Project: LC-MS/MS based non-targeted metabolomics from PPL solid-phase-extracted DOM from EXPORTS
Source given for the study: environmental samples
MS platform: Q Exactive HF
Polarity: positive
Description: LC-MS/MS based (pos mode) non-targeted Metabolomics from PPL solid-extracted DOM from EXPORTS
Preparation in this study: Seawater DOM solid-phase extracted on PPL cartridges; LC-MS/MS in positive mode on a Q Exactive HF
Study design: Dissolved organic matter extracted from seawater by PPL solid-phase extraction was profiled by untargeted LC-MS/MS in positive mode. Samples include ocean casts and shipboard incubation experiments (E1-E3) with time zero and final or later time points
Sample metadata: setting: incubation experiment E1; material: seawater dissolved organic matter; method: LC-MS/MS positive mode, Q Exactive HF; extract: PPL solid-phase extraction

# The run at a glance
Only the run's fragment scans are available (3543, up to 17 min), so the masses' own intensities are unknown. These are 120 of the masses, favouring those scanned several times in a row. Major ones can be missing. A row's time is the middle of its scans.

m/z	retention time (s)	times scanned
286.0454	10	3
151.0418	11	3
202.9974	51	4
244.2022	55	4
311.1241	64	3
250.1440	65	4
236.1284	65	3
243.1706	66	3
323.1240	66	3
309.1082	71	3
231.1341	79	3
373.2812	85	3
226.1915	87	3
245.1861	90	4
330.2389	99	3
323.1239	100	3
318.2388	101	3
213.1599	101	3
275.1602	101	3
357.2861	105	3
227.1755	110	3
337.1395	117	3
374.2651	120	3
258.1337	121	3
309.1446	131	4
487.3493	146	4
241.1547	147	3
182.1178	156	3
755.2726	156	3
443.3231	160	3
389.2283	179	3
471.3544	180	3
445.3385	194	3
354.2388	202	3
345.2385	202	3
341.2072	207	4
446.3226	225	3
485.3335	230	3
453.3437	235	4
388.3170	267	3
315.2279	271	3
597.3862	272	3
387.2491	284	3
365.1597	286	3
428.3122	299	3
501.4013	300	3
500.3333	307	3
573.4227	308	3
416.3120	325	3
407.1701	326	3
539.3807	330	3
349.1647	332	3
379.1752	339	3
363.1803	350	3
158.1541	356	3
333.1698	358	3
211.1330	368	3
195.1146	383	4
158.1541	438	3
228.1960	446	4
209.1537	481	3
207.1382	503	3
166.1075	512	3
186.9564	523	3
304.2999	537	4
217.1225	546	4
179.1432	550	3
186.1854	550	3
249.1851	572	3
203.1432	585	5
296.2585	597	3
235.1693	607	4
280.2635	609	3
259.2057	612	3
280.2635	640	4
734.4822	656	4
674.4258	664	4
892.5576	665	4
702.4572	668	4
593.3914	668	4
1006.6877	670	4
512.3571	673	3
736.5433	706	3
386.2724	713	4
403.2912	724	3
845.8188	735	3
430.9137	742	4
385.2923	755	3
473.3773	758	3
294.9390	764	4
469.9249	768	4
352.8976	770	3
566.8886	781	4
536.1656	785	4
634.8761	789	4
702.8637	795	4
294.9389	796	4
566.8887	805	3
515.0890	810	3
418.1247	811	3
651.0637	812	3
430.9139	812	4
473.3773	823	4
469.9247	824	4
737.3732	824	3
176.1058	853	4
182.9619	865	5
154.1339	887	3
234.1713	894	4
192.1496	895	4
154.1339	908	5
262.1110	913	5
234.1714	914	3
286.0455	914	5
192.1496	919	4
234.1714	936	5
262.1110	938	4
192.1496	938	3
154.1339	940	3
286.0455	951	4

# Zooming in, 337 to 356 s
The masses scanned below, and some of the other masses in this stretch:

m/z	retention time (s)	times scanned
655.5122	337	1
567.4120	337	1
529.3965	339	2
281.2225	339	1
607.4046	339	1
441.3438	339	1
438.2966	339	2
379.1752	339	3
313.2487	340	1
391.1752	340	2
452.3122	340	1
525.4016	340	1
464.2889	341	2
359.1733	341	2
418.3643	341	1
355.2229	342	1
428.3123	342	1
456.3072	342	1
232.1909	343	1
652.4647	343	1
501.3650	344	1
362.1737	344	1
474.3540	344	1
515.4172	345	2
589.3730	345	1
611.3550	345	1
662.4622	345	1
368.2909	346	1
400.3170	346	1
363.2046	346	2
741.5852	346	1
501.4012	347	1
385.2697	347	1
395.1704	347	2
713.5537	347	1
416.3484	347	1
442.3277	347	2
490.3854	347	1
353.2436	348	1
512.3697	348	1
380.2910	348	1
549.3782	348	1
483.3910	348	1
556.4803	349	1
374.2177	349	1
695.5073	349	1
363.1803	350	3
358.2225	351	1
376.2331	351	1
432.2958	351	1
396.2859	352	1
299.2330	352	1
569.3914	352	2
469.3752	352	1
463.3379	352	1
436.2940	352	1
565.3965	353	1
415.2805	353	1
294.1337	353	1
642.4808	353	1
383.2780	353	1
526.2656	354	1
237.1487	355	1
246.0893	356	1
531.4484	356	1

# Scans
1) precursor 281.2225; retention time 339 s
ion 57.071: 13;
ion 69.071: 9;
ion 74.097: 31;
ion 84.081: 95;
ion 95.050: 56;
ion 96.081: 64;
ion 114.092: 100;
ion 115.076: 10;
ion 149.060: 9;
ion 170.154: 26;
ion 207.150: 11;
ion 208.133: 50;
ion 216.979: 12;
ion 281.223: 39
Fragments: 208.133 C12H18NO2+, 114.092 C6H12NO+, 96.081 C6H10N+, 95.050 C6H7O+, 84.081 C5H10N+, 74.097 C4H12N+. The ion is C16H29N2O2+.

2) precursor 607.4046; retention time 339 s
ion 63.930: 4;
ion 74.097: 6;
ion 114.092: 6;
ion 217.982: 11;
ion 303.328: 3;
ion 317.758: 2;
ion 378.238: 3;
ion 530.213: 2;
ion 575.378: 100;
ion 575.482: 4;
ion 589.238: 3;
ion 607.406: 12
By mass alone: 114.092 C6H12NO+, 74.097 C4H12N+.

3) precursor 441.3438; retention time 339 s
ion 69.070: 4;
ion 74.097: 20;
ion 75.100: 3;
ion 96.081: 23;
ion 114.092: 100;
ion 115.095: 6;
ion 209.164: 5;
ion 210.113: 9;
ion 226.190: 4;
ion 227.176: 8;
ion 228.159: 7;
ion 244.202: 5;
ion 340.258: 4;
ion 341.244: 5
Tentative composition C23H45N4O4+.

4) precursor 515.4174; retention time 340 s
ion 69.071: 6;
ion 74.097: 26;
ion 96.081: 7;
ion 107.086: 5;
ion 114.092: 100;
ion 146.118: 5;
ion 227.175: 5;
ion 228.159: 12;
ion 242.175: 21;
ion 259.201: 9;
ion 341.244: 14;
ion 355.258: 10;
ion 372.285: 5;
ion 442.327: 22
By mass alone: 114.092 C6H12NO+, 96.081 C6H10N+, 74.097 C4H12N+.

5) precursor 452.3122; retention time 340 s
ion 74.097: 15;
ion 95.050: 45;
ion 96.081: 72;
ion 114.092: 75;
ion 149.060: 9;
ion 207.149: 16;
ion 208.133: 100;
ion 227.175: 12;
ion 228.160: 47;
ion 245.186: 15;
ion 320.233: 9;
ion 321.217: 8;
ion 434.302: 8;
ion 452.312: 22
Likely formula C24H41N3O5 ([M+H]+, ion C24H42N3O5+).

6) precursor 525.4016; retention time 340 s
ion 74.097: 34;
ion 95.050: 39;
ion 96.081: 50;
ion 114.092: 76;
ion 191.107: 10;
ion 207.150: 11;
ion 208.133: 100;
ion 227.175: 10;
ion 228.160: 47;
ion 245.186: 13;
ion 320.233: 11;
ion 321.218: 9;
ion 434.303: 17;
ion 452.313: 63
By mass alone: 114.092 C6H12NO+, 96.081 C6H10N+, 95.050 C6H7O+, 74.097 C4H12N+. Formula candidates: C28H53N4O5+, score 0.15.

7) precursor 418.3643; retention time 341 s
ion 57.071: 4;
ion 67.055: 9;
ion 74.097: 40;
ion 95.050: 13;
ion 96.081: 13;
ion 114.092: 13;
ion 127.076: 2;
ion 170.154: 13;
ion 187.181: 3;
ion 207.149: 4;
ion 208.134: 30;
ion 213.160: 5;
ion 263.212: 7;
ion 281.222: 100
By mass alone: 170.154 C10H20NO+, 114.092 C6H12NO+, 96.081 C6H10N+, 95.050 C6H7O+, 74.097 C4H12N+.

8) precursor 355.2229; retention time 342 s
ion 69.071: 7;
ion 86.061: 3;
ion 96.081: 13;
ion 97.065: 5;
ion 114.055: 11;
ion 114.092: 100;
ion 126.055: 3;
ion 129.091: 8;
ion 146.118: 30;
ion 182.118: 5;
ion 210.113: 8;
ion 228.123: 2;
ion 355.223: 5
Peaks explained: 146.118 C7H16NO2+, 114.092 C6H12NO+, 96.081 C6H10N+. The ion is C18H31N2O5+.

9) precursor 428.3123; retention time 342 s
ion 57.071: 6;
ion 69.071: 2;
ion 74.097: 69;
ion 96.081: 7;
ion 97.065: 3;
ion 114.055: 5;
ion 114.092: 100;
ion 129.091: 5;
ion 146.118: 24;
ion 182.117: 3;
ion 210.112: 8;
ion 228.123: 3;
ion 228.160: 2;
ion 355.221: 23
Tentative composition C22H42N3O5+.

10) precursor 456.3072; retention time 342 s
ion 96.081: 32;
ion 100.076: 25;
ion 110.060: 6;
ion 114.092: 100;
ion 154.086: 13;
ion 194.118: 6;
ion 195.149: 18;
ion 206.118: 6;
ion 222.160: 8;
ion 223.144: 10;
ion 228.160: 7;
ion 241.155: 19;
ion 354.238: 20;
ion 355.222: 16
The ion is C23H42N3O6+. This ion alone may not settle the call.

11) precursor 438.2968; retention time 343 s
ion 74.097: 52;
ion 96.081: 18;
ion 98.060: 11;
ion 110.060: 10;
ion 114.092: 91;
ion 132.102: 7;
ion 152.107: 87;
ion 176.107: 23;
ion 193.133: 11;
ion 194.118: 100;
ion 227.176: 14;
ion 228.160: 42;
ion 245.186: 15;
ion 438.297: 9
Fragment formulas: 194.118 C11H16NO2+, 152.107 C9H14NO+, 114.092 C6H12NO+. Likely formula C23H39N3O5 ([M+H]+, ion C23H40N3O5+).

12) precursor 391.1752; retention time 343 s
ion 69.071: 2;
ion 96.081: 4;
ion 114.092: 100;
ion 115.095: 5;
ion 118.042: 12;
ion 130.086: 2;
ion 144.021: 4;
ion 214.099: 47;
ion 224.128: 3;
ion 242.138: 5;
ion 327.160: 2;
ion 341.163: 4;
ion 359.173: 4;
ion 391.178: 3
The ion is C21H27O7+. This scan alone may not settle the call. Some main peaks are unassigned, so the spectrum may be mixed.

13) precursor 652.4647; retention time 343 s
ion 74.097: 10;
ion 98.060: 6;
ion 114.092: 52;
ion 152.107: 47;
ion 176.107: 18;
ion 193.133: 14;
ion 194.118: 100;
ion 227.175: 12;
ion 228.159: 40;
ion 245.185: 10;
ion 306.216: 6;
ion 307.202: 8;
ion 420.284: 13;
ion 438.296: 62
By mass alone: 152.107 C9H14NO+, 114.092 C6H12NO+, 98.060 C5H8NO+, 74.097 C4H12N+.

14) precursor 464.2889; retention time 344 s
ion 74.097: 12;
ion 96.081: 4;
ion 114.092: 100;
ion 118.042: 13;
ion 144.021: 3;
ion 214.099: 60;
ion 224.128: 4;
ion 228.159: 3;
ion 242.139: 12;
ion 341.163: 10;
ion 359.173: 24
By mass alone: 114.092 C6H12NO+, 74.097 C4H12N+.

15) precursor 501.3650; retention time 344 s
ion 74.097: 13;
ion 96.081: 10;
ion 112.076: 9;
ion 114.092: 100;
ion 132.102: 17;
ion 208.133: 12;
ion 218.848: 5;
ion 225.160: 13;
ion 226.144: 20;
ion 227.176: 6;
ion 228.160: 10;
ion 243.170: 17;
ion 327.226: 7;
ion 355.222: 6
By mass alone: 132.102 C6H14NO2+, 114.092 C6H12NO+, 112.076 C6H10NO+, 96.081 C6H10N+, 74.097 C4H12N+.

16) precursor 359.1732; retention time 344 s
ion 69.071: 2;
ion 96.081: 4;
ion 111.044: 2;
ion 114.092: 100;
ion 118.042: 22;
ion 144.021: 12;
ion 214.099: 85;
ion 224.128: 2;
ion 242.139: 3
By mass alone: 114.092 C6H12NO+. Formula candidates: C21H24N2NaO2+, score 0.11.

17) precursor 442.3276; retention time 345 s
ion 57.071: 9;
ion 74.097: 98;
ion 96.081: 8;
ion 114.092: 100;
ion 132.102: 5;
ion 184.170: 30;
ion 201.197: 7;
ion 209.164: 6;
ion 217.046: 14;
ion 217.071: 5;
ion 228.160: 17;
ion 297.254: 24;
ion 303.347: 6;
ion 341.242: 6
Tentative composition C23H44N3O5+.

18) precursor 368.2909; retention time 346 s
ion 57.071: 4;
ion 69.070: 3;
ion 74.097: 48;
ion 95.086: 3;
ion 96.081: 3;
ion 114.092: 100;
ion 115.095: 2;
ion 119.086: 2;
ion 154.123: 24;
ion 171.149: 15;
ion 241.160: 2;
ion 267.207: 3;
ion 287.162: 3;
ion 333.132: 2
By mass alone: 171.149 C9H19N2O+, 114.092 C6H12NO+, 74.097 C4H12N+. Formula candidates: C20H38N3O3+, score 0.50.

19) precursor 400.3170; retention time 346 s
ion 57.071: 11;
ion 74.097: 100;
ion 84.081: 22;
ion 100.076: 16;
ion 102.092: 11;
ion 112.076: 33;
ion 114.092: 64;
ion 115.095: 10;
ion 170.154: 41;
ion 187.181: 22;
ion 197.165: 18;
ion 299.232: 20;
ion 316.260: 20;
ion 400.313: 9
By mass alone: 114.092 C6H12NO+, 112.076 C6H10NO+, 100.076 C5H10NO+, 84.081 C5H10N+, 74.097 C4H12N+. Often a marker: 84.081 (lysine or pipecolate immonium); isomers are possible.

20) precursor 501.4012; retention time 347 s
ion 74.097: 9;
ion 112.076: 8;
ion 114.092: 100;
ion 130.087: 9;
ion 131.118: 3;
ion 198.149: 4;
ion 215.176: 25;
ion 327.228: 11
The ion is C26H53N4O5+. This ion alone may not settle the call.

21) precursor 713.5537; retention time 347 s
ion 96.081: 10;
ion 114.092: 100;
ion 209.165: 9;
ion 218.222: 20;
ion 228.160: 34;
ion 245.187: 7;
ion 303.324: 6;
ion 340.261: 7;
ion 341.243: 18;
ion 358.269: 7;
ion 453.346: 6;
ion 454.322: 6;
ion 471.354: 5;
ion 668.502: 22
By mass alone: 114.092 C6H12NO+, 96.081 C6H10N+.

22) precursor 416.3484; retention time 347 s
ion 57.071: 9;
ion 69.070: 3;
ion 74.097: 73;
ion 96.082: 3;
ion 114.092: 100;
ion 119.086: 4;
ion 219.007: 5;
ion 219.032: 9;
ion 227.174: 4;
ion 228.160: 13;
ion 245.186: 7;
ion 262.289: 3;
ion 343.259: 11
Formula candidates: C22H46N3O4+, score 0.69. Top candidate: [M+H]+ of C22H45N3O4. If C22H46N3O4+: fragments: 228.160 C12H22NO3+, 114.092 C6H12NO+, 74.097 C4H12N+, 57.071 C4H9+.

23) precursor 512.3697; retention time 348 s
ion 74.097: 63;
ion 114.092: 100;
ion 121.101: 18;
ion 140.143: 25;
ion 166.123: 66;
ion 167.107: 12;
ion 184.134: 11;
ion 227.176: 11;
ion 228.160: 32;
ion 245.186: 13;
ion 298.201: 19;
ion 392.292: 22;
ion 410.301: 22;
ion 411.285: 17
By mass alone: 167.107 C10H15O2+, 166.123 C10H16NO+, 121.101 C9H13+, 114.092 C6H12NO+, 74.097 C4H12N+. Formula candidates: C27H50N3O6+, score 0.29.

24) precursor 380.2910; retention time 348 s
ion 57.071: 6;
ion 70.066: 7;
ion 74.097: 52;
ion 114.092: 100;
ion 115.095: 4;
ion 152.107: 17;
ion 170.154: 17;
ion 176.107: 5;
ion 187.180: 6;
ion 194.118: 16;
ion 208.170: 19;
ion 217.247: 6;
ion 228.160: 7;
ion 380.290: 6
Tentative composition C21H38N3O3+.

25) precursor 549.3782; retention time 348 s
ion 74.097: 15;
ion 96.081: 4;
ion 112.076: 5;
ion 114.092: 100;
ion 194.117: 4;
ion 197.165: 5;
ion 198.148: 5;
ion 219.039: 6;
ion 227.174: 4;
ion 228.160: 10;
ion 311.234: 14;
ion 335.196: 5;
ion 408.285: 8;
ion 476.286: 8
By mass alone: 114.092 C6H12NO+, 74.097 C4H12N+.

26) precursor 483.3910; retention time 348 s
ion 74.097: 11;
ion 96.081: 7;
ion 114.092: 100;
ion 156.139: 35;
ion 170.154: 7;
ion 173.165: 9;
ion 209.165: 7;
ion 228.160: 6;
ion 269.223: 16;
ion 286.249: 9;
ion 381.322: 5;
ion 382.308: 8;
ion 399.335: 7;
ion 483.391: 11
Likely formula C26H50N4O4 ([M+H]+, ion C26H51N4O4+).

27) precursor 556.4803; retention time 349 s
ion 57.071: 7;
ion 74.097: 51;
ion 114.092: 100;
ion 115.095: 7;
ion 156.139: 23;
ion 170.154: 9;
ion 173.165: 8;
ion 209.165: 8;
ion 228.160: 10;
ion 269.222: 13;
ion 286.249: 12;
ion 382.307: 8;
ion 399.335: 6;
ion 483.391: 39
By mass alone: 173.165 C9H21N2O+, 170.154 C10H20NO+, 156.139 C9H18NO+, 114.092 C6H12NO+, 74.097 C4H12N+.

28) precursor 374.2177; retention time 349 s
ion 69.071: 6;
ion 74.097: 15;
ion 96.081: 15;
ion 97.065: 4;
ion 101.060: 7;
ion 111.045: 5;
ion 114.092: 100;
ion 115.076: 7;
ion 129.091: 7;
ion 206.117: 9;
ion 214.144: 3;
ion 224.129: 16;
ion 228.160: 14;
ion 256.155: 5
Likely formula C18H31NO7 ([M+H]+, ion C18H32NO7+).

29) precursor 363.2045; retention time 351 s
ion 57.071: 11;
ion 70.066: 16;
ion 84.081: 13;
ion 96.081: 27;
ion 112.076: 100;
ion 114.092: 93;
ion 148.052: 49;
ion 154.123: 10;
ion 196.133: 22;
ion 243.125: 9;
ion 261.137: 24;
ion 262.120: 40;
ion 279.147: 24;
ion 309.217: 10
By mass alone: 114.092 C6H12NO+, 112.076 C6H10NO+, 96.081 C6H10N+, 84.081 C5H10N+, 70.066 C4H8N+. Often a marker: 70.066 (proline immonium); isomers are possible.

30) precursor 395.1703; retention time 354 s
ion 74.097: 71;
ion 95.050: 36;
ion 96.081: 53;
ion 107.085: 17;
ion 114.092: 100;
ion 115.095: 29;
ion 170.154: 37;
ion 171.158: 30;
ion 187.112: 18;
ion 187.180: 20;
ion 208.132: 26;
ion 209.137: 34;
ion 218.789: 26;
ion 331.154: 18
Precursor loses CH2O2 + H2O to 331.154. The ion is C20H27O8+. This scan alone may not settle the call.

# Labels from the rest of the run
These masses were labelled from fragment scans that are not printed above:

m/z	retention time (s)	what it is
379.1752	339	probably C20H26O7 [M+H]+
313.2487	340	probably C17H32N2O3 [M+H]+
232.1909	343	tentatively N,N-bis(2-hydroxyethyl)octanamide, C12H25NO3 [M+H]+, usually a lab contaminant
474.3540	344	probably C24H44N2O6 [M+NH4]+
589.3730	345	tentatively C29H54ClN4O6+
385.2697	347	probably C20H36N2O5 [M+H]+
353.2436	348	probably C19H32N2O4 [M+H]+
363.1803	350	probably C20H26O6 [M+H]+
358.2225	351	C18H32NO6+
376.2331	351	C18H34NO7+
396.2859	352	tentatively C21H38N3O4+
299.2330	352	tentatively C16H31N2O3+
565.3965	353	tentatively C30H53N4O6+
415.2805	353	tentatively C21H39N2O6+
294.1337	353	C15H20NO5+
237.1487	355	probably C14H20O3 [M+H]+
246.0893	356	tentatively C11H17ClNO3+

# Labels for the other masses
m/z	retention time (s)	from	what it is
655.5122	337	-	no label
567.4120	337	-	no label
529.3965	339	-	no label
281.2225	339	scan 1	C16H29N2O2+
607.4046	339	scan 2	no label
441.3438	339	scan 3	tentatively C23H45N4O4+
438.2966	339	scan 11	probably C23H39N3O5 [M+H]+
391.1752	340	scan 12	probably C21H27O7+ (the spectrum may be mixed)
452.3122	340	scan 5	probably C24H41N3O5 [M+H]+
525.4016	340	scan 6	no label
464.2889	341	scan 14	no label
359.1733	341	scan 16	no label
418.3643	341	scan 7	no label
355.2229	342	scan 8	C18H31N2O5+
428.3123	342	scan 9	tentatively C22H42N3O5+
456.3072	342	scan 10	probably C23H42N3O6+
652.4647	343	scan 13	no label
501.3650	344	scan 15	no label
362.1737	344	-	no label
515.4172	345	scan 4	no label
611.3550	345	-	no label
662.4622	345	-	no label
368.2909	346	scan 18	no label
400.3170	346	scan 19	no label
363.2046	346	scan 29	no label
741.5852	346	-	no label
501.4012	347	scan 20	probably C26H53N4O5+
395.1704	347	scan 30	probably C20H27O8+
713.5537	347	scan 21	no label
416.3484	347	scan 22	no label
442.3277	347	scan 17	tentatively C23H44N3O5+
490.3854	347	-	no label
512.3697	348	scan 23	no label
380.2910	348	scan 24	tentatively C21H38N3O3+
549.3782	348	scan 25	no label
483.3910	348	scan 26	probably C26H50N4O4 [M+H]+
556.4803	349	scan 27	no label
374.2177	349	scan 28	probably C18H31NO7 [M+H]+
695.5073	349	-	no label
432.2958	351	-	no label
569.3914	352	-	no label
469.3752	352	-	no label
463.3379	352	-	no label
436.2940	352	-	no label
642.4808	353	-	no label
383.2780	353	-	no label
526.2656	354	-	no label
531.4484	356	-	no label